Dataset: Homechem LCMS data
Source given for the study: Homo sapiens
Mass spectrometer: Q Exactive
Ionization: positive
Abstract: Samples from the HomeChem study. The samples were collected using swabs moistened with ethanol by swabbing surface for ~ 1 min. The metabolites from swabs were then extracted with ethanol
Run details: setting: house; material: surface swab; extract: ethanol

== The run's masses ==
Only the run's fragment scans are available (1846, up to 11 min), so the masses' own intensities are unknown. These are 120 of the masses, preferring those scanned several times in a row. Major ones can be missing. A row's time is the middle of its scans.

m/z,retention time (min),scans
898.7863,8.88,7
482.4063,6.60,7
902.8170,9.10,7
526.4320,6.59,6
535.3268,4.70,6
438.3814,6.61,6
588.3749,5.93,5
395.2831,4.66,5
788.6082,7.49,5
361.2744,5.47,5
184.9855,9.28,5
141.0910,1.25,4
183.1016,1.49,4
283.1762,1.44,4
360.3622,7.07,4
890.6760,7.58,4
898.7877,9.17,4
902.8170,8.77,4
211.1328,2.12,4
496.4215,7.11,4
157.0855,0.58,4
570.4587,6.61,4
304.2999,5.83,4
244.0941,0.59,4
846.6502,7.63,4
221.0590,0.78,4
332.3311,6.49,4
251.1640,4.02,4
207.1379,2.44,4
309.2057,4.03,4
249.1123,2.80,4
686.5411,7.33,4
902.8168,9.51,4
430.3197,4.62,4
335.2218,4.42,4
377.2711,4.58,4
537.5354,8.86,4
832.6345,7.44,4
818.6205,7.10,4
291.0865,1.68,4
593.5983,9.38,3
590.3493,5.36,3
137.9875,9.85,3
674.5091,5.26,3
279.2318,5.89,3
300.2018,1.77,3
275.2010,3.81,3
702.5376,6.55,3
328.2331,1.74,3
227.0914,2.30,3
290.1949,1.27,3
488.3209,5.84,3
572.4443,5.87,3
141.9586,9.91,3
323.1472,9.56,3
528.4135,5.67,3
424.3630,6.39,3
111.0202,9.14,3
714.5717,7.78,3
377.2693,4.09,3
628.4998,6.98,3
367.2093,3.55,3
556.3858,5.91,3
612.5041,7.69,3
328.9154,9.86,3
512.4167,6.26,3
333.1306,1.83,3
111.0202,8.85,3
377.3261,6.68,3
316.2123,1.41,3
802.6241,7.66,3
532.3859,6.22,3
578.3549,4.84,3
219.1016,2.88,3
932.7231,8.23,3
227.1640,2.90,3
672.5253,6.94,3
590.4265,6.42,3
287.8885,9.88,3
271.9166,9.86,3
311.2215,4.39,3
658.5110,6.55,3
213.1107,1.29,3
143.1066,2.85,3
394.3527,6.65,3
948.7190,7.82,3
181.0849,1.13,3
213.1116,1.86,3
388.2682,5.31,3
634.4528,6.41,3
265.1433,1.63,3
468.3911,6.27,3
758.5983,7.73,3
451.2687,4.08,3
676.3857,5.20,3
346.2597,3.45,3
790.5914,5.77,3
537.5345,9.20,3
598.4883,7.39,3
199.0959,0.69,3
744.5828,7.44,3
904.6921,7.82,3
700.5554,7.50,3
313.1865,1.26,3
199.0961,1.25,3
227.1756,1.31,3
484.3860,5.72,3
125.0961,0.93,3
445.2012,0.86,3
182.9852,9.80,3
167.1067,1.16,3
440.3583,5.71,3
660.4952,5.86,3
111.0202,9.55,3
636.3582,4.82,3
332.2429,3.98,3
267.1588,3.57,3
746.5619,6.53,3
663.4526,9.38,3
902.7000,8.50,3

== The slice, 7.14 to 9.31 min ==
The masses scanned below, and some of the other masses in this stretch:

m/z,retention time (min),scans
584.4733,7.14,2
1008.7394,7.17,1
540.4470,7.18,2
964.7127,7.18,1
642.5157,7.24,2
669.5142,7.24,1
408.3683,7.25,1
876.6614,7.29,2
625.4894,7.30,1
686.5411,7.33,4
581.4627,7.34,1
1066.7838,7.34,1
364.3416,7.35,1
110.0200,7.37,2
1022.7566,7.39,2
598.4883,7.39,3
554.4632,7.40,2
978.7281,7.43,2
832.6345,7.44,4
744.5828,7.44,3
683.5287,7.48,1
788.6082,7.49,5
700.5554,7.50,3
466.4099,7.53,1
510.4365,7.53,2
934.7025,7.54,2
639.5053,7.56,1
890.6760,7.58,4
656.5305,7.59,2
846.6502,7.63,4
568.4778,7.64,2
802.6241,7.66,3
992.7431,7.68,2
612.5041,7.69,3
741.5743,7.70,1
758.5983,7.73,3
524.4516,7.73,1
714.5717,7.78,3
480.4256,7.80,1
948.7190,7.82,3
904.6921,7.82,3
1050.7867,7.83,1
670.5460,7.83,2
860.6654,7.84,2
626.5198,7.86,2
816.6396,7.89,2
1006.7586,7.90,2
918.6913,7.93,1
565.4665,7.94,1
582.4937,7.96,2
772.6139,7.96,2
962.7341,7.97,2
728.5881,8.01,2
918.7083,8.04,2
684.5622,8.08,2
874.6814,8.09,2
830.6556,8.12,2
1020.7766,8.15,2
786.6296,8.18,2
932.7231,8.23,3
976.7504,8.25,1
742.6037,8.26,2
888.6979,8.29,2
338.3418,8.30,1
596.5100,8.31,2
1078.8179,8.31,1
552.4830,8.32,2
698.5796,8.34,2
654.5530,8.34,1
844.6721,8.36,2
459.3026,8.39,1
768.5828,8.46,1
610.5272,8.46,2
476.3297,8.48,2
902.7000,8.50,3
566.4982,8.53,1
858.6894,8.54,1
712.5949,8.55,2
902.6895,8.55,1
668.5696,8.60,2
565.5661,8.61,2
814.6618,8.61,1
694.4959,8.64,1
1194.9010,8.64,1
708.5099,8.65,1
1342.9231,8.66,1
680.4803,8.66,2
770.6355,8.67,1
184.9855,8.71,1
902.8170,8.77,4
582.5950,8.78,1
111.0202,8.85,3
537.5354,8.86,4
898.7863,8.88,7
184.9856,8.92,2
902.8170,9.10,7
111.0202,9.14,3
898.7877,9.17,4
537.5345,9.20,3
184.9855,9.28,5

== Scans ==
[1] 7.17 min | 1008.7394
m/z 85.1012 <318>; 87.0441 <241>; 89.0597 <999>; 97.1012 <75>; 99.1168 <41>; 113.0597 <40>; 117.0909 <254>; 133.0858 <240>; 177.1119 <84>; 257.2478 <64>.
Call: Likely formula C50H102O18 ([M+NH4]+, ion C50H106NO18+). (p = 0.91).
Chance of each structure for C50H102O18 [M+NH4]+: CCCCCCCCCCCCCCCCOCCOCCOCCOCCOCCOCCOCCOCCOCCOCCOCCOCCOCCOCCOCCOCCOCCO 53%; none of these 47%
Peaks: 85.1012 C6H13+; 87.0441 C4H7O2+; 89.0597 C4H9O2+; 97.1012 C7H13+; 99.1168 C7H15+; 117.0909 C6H13O2+; 133.0858 C6H13O3+; 177.1119 C8H17O4+; 257.2478 C16H33O2+

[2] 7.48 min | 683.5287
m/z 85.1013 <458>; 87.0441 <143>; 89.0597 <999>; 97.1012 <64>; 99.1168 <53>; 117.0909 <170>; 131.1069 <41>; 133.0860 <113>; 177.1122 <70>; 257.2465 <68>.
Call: Composition C36H75O11+; not identified further. (p = 0.96).
Peaks: 85.1013 C6H13+; 87.0441 C4H7O2+; 89.0597 C4H9O2+; 97.1012 C7H13+; 99.1168 C7H15+; 117.0909 C6H13O2+; 131.1069 C7H15O2+; 133.0860 C6H13O3+; 177.1122 C8H17O4+; 257.2465 C16H33O2+

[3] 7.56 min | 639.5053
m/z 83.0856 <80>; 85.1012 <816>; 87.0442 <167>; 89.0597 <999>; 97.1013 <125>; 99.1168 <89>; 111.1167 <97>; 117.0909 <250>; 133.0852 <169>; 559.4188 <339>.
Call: [M+H]+ of C34H70O10; a weak lead is CCCCCCCCCCCCCCCCOCCOCCOCCOCCOCCOCCOCCOCCOCCO or something close to it. (p = 0.51).
Peaks: 83.0856 C6H11+; 85.1012 C6H13+; 87.0442 C4H7O2+; 97.1013 C7H13+; 99.1168 C7H15+; 111.1167 C8H15+; 117.0909 C6H13O2+; 559.4188 C31H59O8+

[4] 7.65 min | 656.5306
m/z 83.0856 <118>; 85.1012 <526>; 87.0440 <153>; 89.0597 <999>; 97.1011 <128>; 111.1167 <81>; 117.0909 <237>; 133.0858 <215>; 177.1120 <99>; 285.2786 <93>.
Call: Appears at about the same time as scan 3, and together they fit one molecule, C34H70O10, as [M+H]+ there and [M+NH4]+ here. That would make the ion C34H74NO10+.
Peaks: 83.0856 C6H11+; 85.1012 C6H13+; 87.0440 C4H7O2+; 97.1011 C7H13+; 111.1167 C8H15+; 117.0909 C6H13O2+

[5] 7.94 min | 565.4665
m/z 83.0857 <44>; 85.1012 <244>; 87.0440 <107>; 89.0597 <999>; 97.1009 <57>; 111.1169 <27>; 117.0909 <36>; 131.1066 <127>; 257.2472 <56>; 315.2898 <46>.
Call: Likely formula C31H64O8 ([M+H]+, ion C31H65O8+). (p = 0.99).
Chance of each structure for C31H64O8 [M+H]+: CCCCCCCCCCCCOCC(C)OCC(C)OCC(C)OCC(C)OCC(C)OCCOCCO 44%; none of these 56%
Peaks: 83.0857 C6H11+; 85.1012 C6H13+; 87.0440 C4H7O2+; 97.1009 C7H13+; 131.1066 C7H15O2+; 257.2472 C16H33O2+; 315.2898 C19H39O3+

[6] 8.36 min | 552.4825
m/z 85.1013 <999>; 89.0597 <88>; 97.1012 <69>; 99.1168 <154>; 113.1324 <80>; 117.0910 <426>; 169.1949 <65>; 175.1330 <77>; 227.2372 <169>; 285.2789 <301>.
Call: [M+NH4]+ of C30H62O7; a weak lead is CCCCCCCCCCCCOCC(C)OCC(C)OCC(C)OCC(C)OCC(C)OCC(C)O or something close to it. (p = 0.53).
Peaks: 85.1013 C6H13+; 97.1012 C7H13+; 99.1168 C7H15+; 113.1324 C8H17+; 117.0910 C6H13O2+; 169.1949 C12H25+; 175.1330 C9H19O3+; 227.2372 C15H31O+; 285.2789 C18H37O2+

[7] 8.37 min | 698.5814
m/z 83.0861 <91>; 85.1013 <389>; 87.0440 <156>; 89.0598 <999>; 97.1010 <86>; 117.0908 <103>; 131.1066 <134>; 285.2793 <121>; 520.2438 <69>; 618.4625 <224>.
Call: Likely formula C37H76O10 ([M+NH4]+, ion C37H80NO10+). (p = 0.80).
Chance of each structure for C37H76O10 [M+NH4]+: CCCCCCCCCCCCCCOCC(C)OCC(C)OCC(C)OCC(C)OCC(C)OCCOCCOCCOCCO 10%; none of these 90%
Peaks: 83.0861 C6H11+; 85.1013 C6H13+; 87.0440 C4H7O2+; 97.1010 C7H13+; 117.0908 C6H13O2+; 131.1066 C7H15O2+; 285.2793 C18H37O2+

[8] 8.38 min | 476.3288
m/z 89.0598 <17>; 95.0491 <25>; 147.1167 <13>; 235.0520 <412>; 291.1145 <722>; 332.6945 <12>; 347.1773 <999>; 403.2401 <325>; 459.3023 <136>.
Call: [M+NH4]+ of C28H43O3P; best candidate, uncertain: bis(2,4-ditert-butylphenyl) hydrogen phosphite, CC(C)(C)c1ccc(OP(O)Oc2ccc(C(C)(C)C)cc2C(C)(C)C)c(C(C)(C)C)c1. (p = 0.57).
Chance of each structure for C28H43O3P [M+NH4]+: bis(2,4-ditert-butylphenyl) hydrogen phosphite, CC(C)(C)c1ccc(OP(O)Oc2ccc(C(C)(C)C)cc2C(C)(C)C)c(C(C)(C)C)c1 57%; none of these 43%
Peaks: 235.0520 C12H12O3P+; 291.1145 C16H20O3P+; 347.1773 C20H28O3P+; 403.2401 C24H36O3P+; 459.3023 C28H44O3P+

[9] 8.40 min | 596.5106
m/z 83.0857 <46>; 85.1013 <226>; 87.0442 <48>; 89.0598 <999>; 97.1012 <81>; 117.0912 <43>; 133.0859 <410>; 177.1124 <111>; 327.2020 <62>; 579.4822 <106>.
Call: [M+NH4]+ of C32H66O8; a weak lead is CCCCCCCCCCCCCCCCCCOCCOCCOCCOCCOCCOCCOCCO or something close to it. (p = 0.65).
Peaks: 83.0857 C6H11+; 85.1013 C6H13+; 87.0442 C4H7O2+; 97.1012 C7H13+; 117.0912 C6H13O2+; 327.2020 C14H31O8+; 579.4822 C32H67O8+

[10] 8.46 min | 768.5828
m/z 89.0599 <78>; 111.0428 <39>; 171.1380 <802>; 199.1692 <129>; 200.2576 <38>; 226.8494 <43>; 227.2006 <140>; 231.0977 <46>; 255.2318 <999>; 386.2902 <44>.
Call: Likely formula C40H78O12 ([M+NH4]+, ion C40H82NO12+). (p = 0.95).
Chance of each structure for C40H78O12 [M+NH4]+: CCCCCCCCCCCCCC(=O)OCCOCCOCCOCCOCCOCCOCCOCCOCCOC(=O)CCCCCCC (in silico) 22%; none of these 78%
Peaks: 89.0599 C4H9O2+; 171.1380 C10H19O2+; 199.1692 C12H23O2+; 227.2006 C14H27O2+; 255.2318 C16H31O2+; 386.2902 C21H40NO5+

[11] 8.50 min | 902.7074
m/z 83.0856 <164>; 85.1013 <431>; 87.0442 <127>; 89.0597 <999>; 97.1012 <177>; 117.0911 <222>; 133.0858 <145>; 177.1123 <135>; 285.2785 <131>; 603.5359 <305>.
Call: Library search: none. No confident formula. By mass alone: 133.0858 C6H13O3+, 117.0911 C6H13O2+, 97.1012 C7H13+, 89.0597 C4H9O2+, 87.0442 C4H7O2+, 85.1013 C6H13+, 83.0856 C6H11+. Commonly read as 89.0597 (polyethylene glycol unit), though other structures fit.

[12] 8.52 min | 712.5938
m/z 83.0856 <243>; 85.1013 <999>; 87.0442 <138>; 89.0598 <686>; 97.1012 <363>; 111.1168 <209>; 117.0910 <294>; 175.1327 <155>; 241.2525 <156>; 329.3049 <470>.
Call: Likely formula C38H78O10 ([M+NH4]+, ion C38H82NO10+). (p = 0.74).
Chance of each structure for C38H78O10 [M+NH4]+: CCCCCCCCCCCCCCOCCOCCOCCOC(C)COC(C)COC(C)COC(C)COC(C)COC(C)CO (in silico) 8%; CCCCCCCCCCCCCCOCC(C)OCC(C)OCC(C)OCC(C)OCC(C)OCC(C)OCCOCCOCCO 6%; none of these 86%
Peaks: 83.0856 C6H11+; 85.1013 C6H13+; 87.0442 C4H7O2+; 97.1012 C7H13+; 111.1168 C8H15+; 117.0910 C6H13O2+; 175.1327 C9H19O3+; 241.2525 C16H33O+; 329.3049 C20H41O3+

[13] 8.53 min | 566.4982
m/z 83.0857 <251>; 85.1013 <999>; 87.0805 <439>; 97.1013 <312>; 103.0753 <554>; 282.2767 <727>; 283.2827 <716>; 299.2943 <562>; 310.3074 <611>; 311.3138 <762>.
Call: Composition C31H68NO7+; not identified further. A better scan would help confirm this.

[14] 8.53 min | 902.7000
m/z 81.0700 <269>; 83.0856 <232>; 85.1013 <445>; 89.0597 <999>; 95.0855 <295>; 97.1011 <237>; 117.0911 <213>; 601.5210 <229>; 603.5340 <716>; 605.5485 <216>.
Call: Ion formula probably C54H97NO7P+. This spectrum alone may not be enough to confirm it. (p = 0.51).
Peaks: 81.0700 C6H9+; 83.0856 C6H11+; 85.1013 C6H13+; 95.0855 C7H11+; 97.1011 C7H13+; 117.0911 C6H13O2+; 603.5340 C39H71O4+; 605.5485 C39H73O4+

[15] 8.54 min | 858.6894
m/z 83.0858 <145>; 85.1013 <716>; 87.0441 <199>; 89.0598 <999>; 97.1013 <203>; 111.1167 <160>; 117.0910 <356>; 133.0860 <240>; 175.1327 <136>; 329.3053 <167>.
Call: Likely formula C45H92O13 ([M+NH4]+, ion C45H96NO13+). (p = 0.85).
Peaks: 83.0858 C6H11+; 85.1013 C6H13+; 87.0441 C4H7O2+; 97.1013 C7H13+; 111.1167 C8H15+; 117.0910 C6H13O2+; 175.1327 C9H19O3+; 329.3053 C20H41O3+

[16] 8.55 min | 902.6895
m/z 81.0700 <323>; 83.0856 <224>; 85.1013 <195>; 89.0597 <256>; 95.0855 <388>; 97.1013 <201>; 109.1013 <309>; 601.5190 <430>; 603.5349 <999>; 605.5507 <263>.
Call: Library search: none. No confident formula. By mass alone: 109.1013 C8H13+, 97.1013 C7H13+, 95.0855 C7H11+, 89.0597 C4H9O2+, 85.1013 C6H13+, 83.0856 C6H11+, 81.0700 C6H9+. Commonly read as 89.0597 (polyethylene glycol unit), though other structures fit.

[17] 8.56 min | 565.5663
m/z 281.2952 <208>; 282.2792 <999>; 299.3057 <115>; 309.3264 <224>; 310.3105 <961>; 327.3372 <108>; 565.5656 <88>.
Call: Likely N-[2-(hexadecanoylamino)ethyl]octadecanamide, CCCCCCCCCCCCCCCCCC(=O)NCCNC(=O)CCCCCCCCCCCCCCC or a close isomer (C36H72N2O2, [M+H]+). (p = 0.73).
Peaks: 281.2952 C18H37N2+; 282.2792 C18H36NO+; 299.3057 C18H39N2O+; 309.3264 C20H41N2+; 310.3105 C20H40NO+; 327.3372 C20H43N2O+; 565.5656 precursor

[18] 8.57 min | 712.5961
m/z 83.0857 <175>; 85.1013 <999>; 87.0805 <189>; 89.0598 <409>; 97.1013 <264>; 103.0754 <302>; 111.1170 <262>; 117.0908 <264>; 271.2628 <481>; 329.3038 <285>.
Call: Likely formula C38H78O10 ([M+NH4]+, ion C38H82NO10+). (p = 0.72).
Chance of each structure for C38H78O10 [M+NH4]+: CCCCCCCCCCCCCCOCCOCCOCCOC(C)COC(C)COC(C)COC(C)COC(C)COC(C)CO (in silico) 8%; CCCCCCCCCCCCCCOCC(C)OCC(C)OCC(C)OCC(C)OCC(C)OCC(C)OCCOCCOCCO 6%; none of these 86%
Peaks: 83.0857 C6H11+; 85.1013 C6H13+; 87.0805 C5H11O+; 97.1013 C7H13+; 103.0754 C5H11O2+; 111.1170 C8H15+; 117.0908 C6H13O2+; 271.2628 C17H35O2+; 329.3038 C20H41O3+

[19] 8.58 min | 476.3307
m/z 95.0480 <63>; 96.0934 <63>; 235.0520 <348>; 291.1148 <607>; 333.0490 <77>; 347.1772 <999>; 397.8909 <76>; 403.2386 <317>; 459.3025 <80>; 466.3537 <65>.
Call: [M+NH4]+ of C28H43O3P; best candidate, uncertain: bis(2,4-ditert-butylphenyl) hydrogen phosphite, CC(C)(C)c1ccc(OP(O)Oc2ccc(C(C)(C)C)cc2C(C)(C)C)c(C(C)(C)C)c1. (p = 0.55).
Chance of each structure for C28H43O3P [M+NH4]+: bis(2,4-ditert-butylphenyl) hydrogen phosphite, CC(C)(C)c1ccc(OP(O)Oc2ccc(C(C)(C)C)cc2C(C)(C)C)c(C(C)(C)C)c1 55%; none of these 45%
Peaks: 235.0520 C12H12O3P+; 291.1148 C16H20O3P+; 347.1772 C20H28O3P+; 403.2386 C24H36O3P+; 459.3025 C28H44O3P+

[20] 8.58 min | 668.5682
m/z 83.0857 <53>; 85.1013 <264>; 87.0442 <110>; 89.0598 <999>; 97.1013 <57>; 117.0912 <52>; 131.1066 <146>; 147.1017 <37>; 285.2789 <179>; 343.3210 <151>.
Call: Ion formula probably C36H78NO9+. (p = 0.53).
Peaks: 83.0857 C6H11+; 85.1013 C6H13+; 87.0442 C4H7O2+; 97.1013 C7H13+; 117.0912 C6H13O2+; 131.1066 C7H15O2+; 285.2789 C18H37O2+; 343.3210 C21H43O3+

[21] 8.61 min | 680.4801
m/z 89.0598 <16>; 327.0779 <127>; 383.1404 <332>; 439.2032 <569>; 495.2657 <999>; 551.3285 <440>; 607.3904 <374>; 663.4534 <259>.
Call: [M+NH4]+ of C42H63O4P, probably Tris(2,4-di-tert-butylphenyl)phosphate, CC(C)(C)c1ccc(OP(=O)(Oc2ccc(C(C)(C)C)cc2C(C)(C)C)Oc2ccc(C(C)(C)C)cc2C(C)(C)C)c(C(C)(C)C)c1. (p = 0.84).
Chance of each structure for C42H63O4P [M+NH4]+: Tris(2,4-di-tert-butylphenyl)phosphate, CC(C)(C)c1ccc(OP(=O)(Oc2ccc(C(C)(C)C)cc2C(C)(C)C)Oc2ccc(C(C)(C)C)cc2C(C)(C)C)c(C(C)(C)C)c1 84%; none of these 16%
Peaks: 327.0779 C18H16O4P+; 383.1404 C22H24O4P+; 439.2032 C26H32O4P+; 495.2657 C30H40O4P+; 551.3285 C34H48O4P+; 607.3904 C38H56O4P+; 663.4534 C42H64O4P+

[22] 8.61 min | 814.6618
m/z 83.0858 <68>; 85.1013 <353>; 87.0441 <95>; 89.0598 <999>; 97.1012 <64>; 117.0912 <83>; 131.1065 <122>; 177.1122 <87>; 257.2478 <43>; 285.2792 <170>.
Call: [M+NH4]+ of C43H88O12; a weak lead is CCCCCCCCCCCCCCCCCCOCCOCCOCCCCCOCCOCCOCCOCCOCCOCCOCCOCCO or something close to it. (p = 0.51).
Peaks: 83.0858 C6H11+; 85.1013 C6H13+; 87.0441 C4H7O2+; 97.1012 C7H13+; 117.0912 C6H13O2+; 131.1065 C7H15O2+; 257.2478 C16H33O2+; 285.2792 C18H37O2+

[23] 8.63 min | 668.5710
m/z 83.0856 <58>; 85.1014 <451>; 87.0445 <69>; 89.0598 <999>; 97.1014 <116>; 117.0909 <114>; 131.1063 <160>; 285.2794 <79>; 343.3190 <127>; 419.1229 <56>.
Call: Ion formula probably C36H78NO9+. (p = 0.53).
Peaks: 83.0856 C6H11+; 85.1014 C6H13+; 87.0445 C4H7O2+; 97.1014 C7H13+; 117.0909 C6H13O2+; 131.1063 C7H15O2+; 285.2794 C18H37O2+; 343.3190 C21H43O3+

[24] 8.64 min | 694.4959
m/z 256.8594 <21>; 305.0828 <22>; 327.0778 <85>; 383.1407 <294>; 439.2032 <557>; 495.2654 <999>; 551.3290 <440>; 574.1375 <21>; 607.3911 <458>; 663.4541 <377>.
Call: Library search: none. Ranked ion formulas (unconfirmed): C43H69NO4P+ 0.18. Neutral losses: CH5N to 663.4541.

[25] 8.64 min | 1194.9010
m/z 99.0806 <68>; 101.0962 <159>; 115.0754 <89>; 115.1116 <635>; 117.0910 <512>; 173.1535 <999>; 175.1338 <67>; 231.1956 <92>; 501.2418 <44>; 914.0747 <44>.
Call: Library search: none. No confident formula. By mass alone: 173.1535 C10H21O2+, 117.0910 C6H13O2+, 115.1116 C7H15O+, 115.0754 C6H11O2+, 101.0962 C6H13O+, 99.0806 C6H11O+.

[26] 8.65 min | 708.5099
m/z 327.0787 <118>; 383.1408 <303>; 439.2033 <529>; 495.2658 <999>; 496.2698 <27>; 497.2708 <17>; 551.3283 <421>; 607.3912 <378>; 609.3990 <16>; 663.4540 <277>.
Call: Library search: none. Ranked ion formulas (unconfirmed): C46H66N3O3+ 0.16. Neutral losses: C2H7N to 663.4540.

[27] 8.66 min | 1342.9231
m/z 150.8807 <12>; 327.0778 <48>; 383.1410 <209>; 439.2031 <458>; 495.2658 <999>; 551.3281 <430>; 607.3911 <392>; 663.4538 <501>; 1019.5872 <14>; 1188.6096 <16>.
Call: Elutes with scan 21, and together they fit one molecule, C42H63O4P, as [M+NH4]+ there and [2M+NH4]+ here. [2M+NH4]+ of C42H63O4P; best candidate, uncertain: Tris(2,4-di-tert-butylphenyl)phosphate, CC(C)(C)c1ccc(OP(=O)(Oc2ccc(C(C)(C)C)cc2C(C)(C)C)Oc2ccc(C(C)(C)C)cc2C(C)(C)C)c(C(C)(C)C)c1. This ion alone may not settle the call. (p = 0.63).
Peaks: 327.0778 C18H16O4P+; 383.1410 C22H24O4P+; 439.2031 C26H32O4P+

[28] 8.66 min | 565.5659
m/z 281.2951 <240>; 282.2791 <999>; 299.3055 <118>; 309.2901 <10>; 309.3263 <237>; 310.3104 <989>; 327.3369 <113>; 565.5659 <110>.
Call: Likely N-[2-(hexadecanoylamino)ethyl]octadecanamide, CCCCCCCCCCCCCCCCCC(=O)NCCNC(=O)CCCCCCCCCCCCCCC or a close isomer (C36H72N2O2, [M+H]+). (p = 0.73). Likely class: Fatty Acyls.
Peaks: 281.2951 C18H37N2+; 282.2791 C18H36NO+; 299.3055 C18H39N2O+; 309.3263 C20H41N2+; 310.3104 C20H40NO+; 327.3369 C20H43N2O+; 565.5659 precursor

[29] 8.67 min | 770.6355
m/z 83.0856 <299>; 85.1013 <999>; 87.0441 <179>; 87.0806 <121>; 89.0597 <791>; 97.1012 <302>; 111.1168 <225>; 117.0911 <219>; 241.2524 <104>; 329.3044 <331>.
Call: Ion formula probably C41H88NO11+. (p = 0.57).
Peaks: 83.0856 C6H11+; 85.1013 C6H13+; 87.0441 C4H7O2+; 87.0806 C5H11O+; 97.1012 C7H13+; 111.1168 C8H15+; 117.0911 C6H13O2+; 241.2524 C16H33O+; 329.3044 C20H41O3+

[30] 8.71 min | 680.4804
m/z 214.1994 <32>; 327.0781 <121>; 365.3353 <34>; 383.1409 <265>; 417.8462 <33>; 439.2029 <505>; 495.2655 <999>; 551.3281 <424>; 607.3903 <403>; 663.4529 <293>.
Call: [M+NH4]+ of C42H63O4P, probably Tris(2,4-di-tert-butylphenyl)phosphate, CC(C)(C)c1ccc(OP(=O)(Oc2ccc(C(C)(C)C)cc2C(C)(C)C)Oc2ccc(C(C)(C)C)cc2C(C)(C)C)c(C(C)(C)C)c1. (p = 0.84).
Chance of each structure for C42H63O4P [M+NH4]+: Tris(2,4-di-tert-butylphenyl)phosphate, CC(C)(C)c1ccc(OP(=O)(Oc2ccc(C(C)(C)C)cc2C(C)(C)C)Oc2ccc(C(C)(C)C)cc2C(C)(C)C)c(C(C)(C)C)c1 84%; none of these 16%
Peaks: 327.0781 C18H16O4P+; 383.1409 C22H24O4P+; 439.2029 C26H32O4P+; 495.2655 C30H40O4P+; 551.3281 C34H48O4P+; 607.3903 C38H56O4P+; 663.4529 C42H64O4P+

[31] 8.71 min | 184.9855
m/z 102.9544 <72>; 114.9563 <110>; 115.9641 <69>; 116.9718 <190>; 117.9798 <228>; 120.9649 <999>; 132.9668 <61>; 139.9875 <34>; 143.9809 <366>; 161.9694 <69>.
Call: Reads as inorganic or metal-containing ion. A better scan would help confirm this. (p = 0.78)

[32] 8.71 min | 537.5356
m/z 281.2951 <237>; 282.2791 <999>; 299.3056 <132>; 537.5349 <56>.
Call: Likely N-[2-(hexadecanoylamino)ethyl]hexadecanamide, CCCCCCCCCCCCCCCC(=O)NCCNC(=O)CCCCCCCCCCCCCCC or a close isomer (C34H68N2O2, [M+H]+). (p = 0.73).
Peaks: 281.2951 C18H37N2+; 282.2791 C18H36NO+; 299.3056 C18H39N2O+; 537.5349 precursor

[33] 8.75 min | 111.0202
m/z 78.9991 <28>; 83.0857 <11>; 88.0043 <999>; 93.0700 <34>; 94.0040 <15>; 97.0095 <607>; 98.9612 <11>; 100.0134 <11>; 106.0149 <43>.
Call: Ion formula probably C2H8O3P+. A better scan would help confirm this. Much of the strong signal is not assigned to this ion.

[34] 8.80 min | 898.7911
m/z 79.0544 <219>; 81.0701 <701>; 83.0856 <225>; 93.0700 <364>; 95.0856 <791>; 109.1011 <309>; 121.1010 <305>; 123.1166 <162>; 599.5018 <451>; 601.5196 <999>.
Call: Ion formula probably C57H104NO6+.
Peaks: 79.0544 C6H7+; 81.0701 C6H9+; 83.0856 C6H11+; 93.0700 C7H9+; 95.0856 C7H11+; 109.1011 C8H13+; 121.1010 C9H13+; 123.1166 C9H15+; 599.5018 C39H67O4+; 601.5196 C39H69O4+

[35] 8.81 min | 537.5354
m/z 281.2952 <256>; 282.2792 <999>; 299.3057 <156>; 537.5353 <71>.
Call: Likely N-[2-(hexadecanoylamino)ethyl]hexadecanamide, CCCCCCCCCCCCCCCC(=O)NCCNC(=O)CCCCCCCCCCCCCCC or a close isomer (C34H68N2O2, [M+H]+). (p = 0.73). Likely class: Fatty Acyls.
Peaks: 281.2952 C18H37N2+; 282.2792 C18H36NO+; 299.3057 C18H39N2O+; 537.5353 precursor

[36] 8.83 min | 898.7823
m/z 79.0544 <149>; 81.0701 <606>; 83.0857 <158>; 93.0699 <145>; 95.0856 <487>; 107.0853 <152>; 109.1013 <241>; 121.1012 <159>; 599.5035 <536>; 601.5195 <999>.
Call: [M+NH4]+ of TG 54:5, C57H100O6 (rule-based lipid annotation).
Peaks: 79.0544 C6H7+; 81.0701 C6H9+; 83.0857 C6H11+; 93.0699 C7H9+; 95.0856 C7H11+; 107.0853 C8H11+; 109.1013 C8H13+; 121.1012 C9H13+; 599.5035 C39H67O4+; 601.5195 C39H69O4+

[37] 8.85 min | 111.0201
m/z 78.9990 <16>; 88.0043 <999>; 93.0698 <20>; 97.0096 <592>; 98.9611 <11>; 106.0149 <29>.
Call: Ion formula probably C2H8O3P+. A better scan would help confirm this. Much of the strong signal is not assigned to this ion.

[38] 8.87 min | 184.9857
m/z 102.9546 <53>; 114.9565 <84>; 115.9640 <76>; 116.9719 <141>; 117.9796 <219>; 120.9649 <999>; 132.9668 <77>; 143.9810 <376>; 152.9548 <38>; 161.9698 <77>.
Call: Reads as inorganic or metal-containing ion. (p = 0.80)

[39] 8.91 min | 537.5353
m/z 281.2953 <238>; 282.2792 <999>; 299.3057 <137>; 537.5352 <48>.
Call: Likely N-[2-(hexadecanoylamino)ethyl]hexadecanamide, CCCCCCCCCCCCCCCC(=O)NCCNC(=O)CCCCCCCCCCCCCCC or a close isomer (C34H68N2O2, [M+H]+). (p = 0.73). Likely class: Fatty Acyls.
Peaks: 281.2953 C18H37N2+; 282.2792 C18H36NO+; 299.3057 C18H39N2O+; 537.5352 precursor

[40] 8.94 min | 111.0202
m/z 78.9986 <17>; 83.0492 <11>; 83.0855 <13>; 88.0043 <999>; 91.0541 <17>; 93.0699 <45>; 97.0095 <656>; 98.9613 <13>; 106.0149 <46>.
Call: Ion formula probably C2H8O3P+. A better scan would help confirm this. Much of the strong signal is not assigned to this ion.

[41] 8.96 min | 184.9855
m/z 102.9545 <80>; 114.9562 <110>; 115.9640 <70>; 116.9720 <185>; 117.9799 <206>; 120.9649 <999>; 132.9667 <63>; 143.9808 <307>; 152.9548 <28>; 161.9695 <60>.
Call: Reads as inorganic or metal-containing ion. (p = 0.80)

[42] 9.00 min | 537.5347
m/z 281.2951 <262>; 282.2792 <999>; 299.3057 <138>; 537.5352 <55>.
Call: Likely N-[2-(hexadecanoylamino)ethyl]hexadecanamide, CCCCCCCCCCCCCCCC(=O)NCCNC(=O)CCCCCCCCCCCCCCC or a close isomer (C34H68N2O2, [M+H]+). (p = 0.73).
Peaks: 281.2951 C18H37N2+; 282.2792 C18H36NO+; 299.3057 C18H39N2O+; 537.5352 precursor

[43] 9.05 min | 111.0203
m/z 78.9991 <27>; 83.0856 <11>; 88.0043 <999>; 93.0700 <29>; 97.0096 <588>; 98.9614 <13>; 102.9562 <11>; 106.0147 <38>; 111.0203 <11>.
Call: Ion formula probably C2H8O3P+. A better scan would help confirm this. Much of the strong signal is not assigned to this ion.

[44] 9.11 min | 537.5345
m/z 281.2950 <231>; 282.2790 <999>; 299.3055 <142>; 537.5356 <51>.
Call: Likely N-[2-(hexadecanoylamino)ethyl]hexadecanamide, CCCCCCCCCCCCCCCC(=O)NCCNC(=O)CCCCCCCCCCCCCCC or a close isomer (C34H68N2O2, [M+H]+). (p = 0.73).
Peaks: 281.2950 C18H37N2+; 282.2790 C18H36NO+; 299.3055 C18H39N2O+; 537.5356 precursor

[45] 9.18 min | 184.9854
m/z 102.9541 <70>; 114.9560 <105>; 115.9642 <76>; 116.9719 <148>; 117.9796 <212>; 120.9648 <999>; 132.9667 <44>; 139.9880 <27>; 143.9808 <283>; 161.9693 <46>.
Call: Reads as inorganic or metal-containing ion. A better scan would help confirm this. (p = 0.78)

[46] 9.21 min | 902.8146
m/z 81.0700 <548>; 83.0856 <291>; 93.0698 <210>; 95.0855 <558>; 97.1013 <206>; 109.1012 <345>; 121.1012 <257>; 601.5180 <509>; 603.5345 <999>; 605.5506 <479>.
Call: Level 3: TG 54:3 | C57H104O6 | [M+NH4]+.
Peaks: 81.0700 C6H9+; 83.0856 C6H11+; 93.0698 C7H9+; 95.0855 C7H11+; 97.1013 C7H13+; 109.1012 C8H13+; 121.1012 C9H13+; 601.5180 C39H69O4+; 603.5345 C39H71O4+; 605.5506 C39H73O4+

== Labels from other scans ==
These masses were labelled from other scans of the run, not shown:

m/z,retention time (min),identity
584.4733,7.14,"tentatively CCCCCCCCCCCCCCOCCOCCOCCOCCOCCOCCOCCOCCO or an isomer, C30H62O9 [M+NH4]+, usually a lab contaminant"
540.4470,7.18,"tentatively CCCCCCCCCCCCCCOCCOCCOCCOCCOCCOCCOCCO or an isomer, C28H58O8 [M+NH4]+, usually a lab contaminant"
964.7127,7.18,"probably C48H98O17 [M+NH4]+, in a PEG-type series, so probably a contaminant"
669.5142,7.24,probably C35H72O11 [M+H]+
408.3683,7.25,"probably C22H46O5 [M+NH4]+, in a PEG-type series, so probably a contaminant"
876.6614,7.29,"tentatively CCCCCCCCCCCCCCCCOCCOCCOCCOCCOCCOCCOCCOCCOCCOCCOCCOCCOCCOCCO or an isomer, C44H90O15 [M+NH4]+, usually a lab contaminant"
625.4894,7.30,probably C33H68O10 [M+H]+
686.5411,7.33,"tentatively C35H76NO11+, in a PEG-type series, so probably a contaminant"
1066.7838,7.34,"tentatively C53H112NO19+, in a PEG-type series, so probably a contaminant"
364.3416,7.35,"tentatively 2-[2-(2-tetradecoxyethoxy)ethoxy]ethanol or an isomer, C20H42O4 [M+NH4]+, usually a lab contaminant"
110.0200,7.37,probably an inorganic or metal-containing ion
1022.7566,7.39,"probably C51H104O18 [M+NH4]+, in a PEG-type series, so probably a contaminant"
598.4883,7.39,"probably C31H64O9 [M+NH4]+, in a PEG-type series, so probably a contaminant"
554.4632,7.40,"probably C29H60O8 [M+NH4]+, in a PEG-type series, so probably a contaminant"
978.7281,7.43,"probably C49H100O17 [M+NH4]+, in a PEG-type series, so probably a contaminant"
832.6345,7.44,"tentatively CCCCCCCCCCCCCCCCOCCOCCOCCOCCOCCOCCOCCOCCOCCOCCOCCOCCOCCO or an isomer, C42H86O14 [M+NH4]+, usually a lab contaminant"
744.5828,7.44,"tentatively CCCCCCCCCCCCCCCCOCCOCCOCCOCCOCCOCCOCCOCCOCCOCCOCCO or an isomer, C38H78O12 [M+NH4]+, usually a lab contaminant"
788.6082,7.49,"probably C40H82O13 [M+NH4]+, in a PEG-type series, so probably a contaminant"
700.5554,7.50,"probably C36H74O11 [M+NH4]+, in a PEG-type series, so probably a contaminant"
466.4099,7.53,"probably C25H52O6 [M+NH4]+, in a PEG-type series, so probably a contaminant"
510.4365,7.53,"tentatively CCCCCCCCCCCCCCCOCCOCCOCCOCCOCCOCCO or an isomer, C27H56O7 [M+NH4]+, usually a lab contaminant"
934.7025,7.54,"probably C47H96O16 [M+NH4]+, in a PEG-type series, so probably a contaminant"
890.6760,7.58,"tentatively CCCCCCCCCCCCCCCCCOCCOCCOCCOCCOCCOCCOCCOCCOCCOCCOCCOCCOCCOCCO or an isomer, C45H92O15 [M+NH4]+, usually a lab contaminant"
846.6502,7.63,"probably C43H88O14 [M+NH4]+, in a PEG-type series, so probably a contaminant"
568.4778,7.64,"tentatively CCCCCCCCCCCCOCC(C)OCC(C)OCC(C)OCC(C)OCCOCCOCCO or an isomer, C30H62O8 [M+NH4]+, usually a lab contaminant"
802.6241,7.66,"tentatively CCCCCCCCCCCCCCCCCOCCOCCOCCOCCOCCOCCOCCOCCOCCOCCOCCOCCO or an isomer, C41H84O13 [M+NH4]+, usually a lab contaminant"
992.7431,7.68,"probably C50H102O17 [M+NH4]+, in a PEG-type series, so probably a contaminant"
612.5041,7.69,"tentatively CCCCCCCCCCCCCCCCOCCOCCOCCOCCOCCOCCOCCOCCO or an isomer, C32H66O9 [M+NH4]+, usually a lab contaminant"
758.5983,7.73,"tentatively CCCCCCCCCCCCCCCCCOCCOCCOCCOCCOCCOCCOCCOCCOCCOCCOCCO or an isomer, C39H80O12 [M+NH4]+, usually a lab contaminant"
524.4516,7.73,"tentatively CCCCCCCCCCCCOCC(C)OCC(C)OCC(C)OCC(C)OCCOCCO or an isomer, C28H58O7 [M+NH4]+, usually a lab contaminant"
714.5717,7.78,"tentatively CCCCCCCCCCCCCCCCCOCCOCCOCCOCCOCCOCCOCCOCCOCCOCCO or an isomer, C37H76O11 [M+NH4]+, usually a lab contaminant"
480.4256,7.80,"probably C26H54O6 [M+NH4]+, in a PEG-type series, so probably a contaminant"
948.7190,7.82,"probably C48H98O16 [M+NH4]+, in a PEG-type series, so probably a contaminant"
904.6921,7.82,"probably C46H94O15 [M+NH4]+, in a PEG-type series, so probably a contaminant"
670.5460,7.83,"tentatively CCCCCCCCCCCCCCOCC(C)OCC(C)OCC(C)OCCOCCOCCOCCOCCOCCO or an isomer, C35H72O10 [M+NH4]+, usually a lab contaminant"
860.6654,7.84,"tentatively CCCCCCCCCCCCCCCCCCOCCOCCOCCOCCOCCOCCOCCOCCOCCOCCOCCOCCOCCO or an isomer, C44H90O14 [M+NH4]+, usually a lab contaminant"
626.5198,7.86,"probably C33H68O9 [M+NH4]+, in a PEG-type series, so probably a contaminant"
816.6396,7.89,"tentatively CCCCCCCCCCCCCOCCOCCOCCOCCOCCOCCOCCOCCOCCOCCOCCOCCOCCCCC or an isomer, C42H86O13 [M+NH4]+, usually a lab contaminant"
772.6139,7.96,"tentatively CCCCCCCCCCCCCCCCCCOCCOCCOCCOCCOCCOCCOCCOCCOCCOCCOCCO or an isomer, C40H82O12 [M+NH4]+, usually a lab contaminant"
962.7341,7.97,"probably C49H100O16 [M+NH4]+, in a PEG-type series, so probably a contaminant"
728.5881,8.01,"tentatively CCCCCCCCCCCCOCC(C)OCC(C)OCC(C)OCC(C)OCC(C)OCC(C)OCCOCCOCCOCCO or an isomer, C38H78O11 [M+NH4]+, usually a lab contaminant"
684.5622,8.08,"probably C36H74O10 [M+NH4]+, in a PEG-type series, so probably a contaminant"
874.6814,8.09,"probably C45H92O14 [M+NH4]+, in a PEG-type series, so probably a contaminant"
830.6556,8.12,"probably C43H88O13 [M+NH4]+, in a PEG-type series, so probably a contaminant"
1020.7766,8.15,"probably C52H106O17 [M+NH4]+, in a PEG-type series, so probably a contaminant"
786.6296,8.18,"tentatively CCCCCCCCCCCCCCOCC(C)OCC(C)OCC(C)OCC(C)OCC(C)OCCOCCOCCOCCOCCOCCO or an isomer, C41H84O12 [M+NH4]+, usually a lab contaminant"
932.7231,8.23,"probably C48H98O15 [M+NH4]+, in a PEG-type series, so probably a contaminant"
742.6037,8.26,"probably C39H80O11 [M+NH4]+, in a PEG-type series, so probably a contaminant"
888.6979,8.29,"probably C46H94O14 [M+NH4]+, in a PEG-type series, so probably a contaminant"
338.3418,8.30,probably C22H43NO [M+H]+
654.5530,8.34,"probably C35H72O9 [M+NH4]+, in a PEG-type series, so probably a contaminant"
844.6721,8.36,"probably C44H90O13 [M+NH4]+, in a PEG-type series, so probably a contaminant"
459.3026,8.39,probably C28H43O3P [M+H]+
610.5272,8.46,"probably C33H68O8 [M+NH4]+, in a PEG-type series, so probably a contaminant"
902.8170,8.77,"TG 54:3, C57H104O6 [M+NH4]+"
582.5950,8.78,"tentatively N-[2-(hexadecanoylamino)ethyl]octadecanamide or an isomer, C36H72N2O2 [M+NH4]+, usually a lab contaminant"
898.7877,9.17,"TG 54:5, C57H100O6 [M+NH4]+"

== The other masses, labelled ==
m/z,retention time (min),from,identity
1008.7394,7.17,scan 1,"probably C50H102O18 [M+NH4]+, in a PEG-type series, so probably a contaminant"
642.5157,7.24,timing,probably [M+NH4]+ of the molecule that gives 625.4894 (C33H68O10)
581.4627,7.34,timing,"probably [M+H]+ of the molecule that gives 598.4883 (C31H64O9), in a PEG-type series, so probably a contaminant"
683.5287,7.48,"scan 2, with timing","probably [M+H]+ of the molecule that gives 700.5554 (C36H74O11), in a PEG-type series, so probably a contaminant"
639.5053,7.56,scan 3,"tentatively CCCCCCCCCCCCCCCCOCCOCCOCCOCCOCCOCCOCCOCCOCCO or an isomer, C34H70O10 [M+H]+, usually a lab contaminant"
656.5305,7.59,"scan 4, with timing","probably [M+NH4]+ of the molecule that gives 639.5053 (tentatively CCCCCCCCCCCCCCCCOCCOCCOCCOCCOCCOCCOCCOCCOCCO or an isomer), usually a lab contaminant"
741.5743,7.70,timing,"probably [M+H]+ of the molecule that gives 758.5983 (C39H80O12), usually a lab contaminant"
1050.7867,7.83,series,"likely an ethoxylated polymer, one of a series with steps of C2H4O"
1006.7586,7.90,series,"likely an ethoxylated polymer, one of a series with steps of C2H4O"
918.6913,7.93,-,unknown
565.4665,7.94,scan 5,probably C31H64O8 [M+H]+
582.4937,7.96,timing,probably [M+NH4]+ of the molecule that gives 565.4665 (C31H64O8)
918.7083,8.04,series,"likely an ethoxylated polymer, one of a series with steps of C2H4O"
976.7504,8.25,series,"likely an ethoxylated polymer, one of a series with steps of C2H4O"
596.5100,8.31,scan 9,"tentatively CCCCCCCCCCCCCCCCCCOCCOCCOCCOCCOCCOCCOCCO or an isomer, C32H66O8 [M+NH4]+, usually a lab contaminant"
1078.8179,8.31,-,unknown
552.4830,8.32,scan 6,"tentatively CCCCCCCCCCCCOCC(C)OCC(C)OCC(C)OCC(C)OCC(C)OCC(C)O or an isomer, C30H62O7 [M+NH4]+, usually a lab contaminant"
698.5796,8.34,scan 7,"probably C37H76O10 [M+NH4]+, in a PEG-type series, so probably a contaminant"
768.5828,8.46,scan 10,probably C40H78O12 [M+NH4]+
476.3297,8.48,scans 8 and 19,"tentatively bis(2,4-ditert-butylphenyl) hydrogen phosphite, C28H43O3P [M+NH4]+, usually a lab contaminant"
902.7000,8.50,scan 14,tentatively C54H97NO7P+
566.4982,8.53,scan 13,probably C31H68NO7+
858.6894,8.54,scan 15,probably C45H92O13 [M+NH4]+
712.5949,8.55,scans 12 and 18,"probably C38H78O10 [M+NH4]+, in a PEG-type series, so probably a contaminant"
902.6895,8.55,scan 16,unknown
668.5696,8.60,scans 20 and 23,"tentatively C36H78NO9+, in a PEG-type series, so probably a contaminant"
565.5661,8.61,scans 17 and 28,"likely N-[2-(hexadecanoylamino)ethyl]octadecanamide or an isomer, C36H72N2O2 [M+H]+, usually a lab contaminant"
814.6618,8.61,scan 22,"tentatively CCCCCCCCCCCCCCCCCCOCCOCCOCCCCCOCCOCCOCCOCCOCCOCCOCCOCCO or an isomer, C43H88O12 [M+NH4]+, usually a lab contaminant"
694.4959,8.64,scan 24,unknown
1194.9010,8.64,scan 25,unknown
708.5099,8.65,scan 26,unknown
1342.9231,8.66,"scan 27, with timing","probably [2M+NH4]+ of the molecule that gives 680.4803 (likely Tris(2,4-di-tert-butylphenyl)phosphate), usually a lab contaminant"
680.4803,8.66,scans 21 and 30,"likely Tris(2,4-di-tert-butylphenyl)phosphate, C42H63O4P [M+NH4]+, usually a lab contaminant"
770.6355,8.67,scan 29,tentatively C41H88NO11+
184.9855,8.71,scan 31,probably an inorganic or metal-containing ion
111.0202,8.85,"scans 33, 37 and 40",tentatively C2H8O3P+ (the spectrum may be mixed)
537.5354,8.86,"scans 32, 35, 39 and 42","likely N-[2-(hexadecanoylamino)ethyl]hexadecanamide or an isomer, C34H68N2O2 [M+H]+, usually a lab contaminant"
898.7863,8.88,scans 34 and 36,"TG 54:5, C57H100O6 [M+NH4]+"
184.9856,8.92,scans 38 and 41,probably an inorganic or metal-containing ion
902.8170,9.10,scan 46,"TG 54:3, C57H104O6 [M+NH4]+"
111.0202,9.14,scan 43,tentatively C2H8O3P+ (the spectrum may be mixed)
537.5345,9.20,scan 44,"likely N-[2-(hexadecanoylamino)ethyl]hexadecanamide or an isomer, C34H68N2O2 [M+H]+, usually a lab contaminant"
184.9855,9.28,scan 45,probably an inorganic or metal-containing ion

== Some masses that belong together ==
- At 7.30 min, 2 masses probably come from one molecule, C33H68O10: 625.4894 [M+H]+ and 642.5157 [M+NH4]+.
- At 7.39 min, 2 masses probably come from one molecule, C31H64O9, in a PEG-type series, so probably a contaminant: 598.4883 [M+NH4]+ and 581.4627 [M+H]+.
- At 7.50 min, 2 masses probably come from one molecule, C36H74O11, in a PEG-type series, so probably a contaminant: 700.5554 [M+NH4]+ and 683.5287 [M+H]+.
- At 7.56 min, 2 masses probably come from one molecule, tentatively CCCCCCCCCCCCCCCCOCCOCCOCCOCCOCCOCCOCCOCCOCCO or an isomer (C34H70O10), usually a lab contaminant: 639.5053 [M+H]+ and 656.5305 [M+NH4]+.
- At 7.73 min, 2 masses probably come from one molecule, tentatively CCCCCCCCCCCCCCCCCOCCOCCOCCOCCOCCOCCOCCOCCOCCOCCOCCO or an isomer (C39H80O12), usually a lab contaminant: 758.5983 [M+NH4]+ and 741.5743 [M+H]+.
- At 7.94 min, 2 masses probably come from one molecule, C31H64O8: 565.4665 [M+H]+ and 582.4937 [M+NH4]+.
- At 8.66 min, 2 masses probably come from one molecule, likely Tris(2,4-di-tert-butylphenyl)phosphate (C42H63O4P), usually a lab contaminant: 680.4803 [M+NH4]+ and 1342.9231 [2M+NH4]+.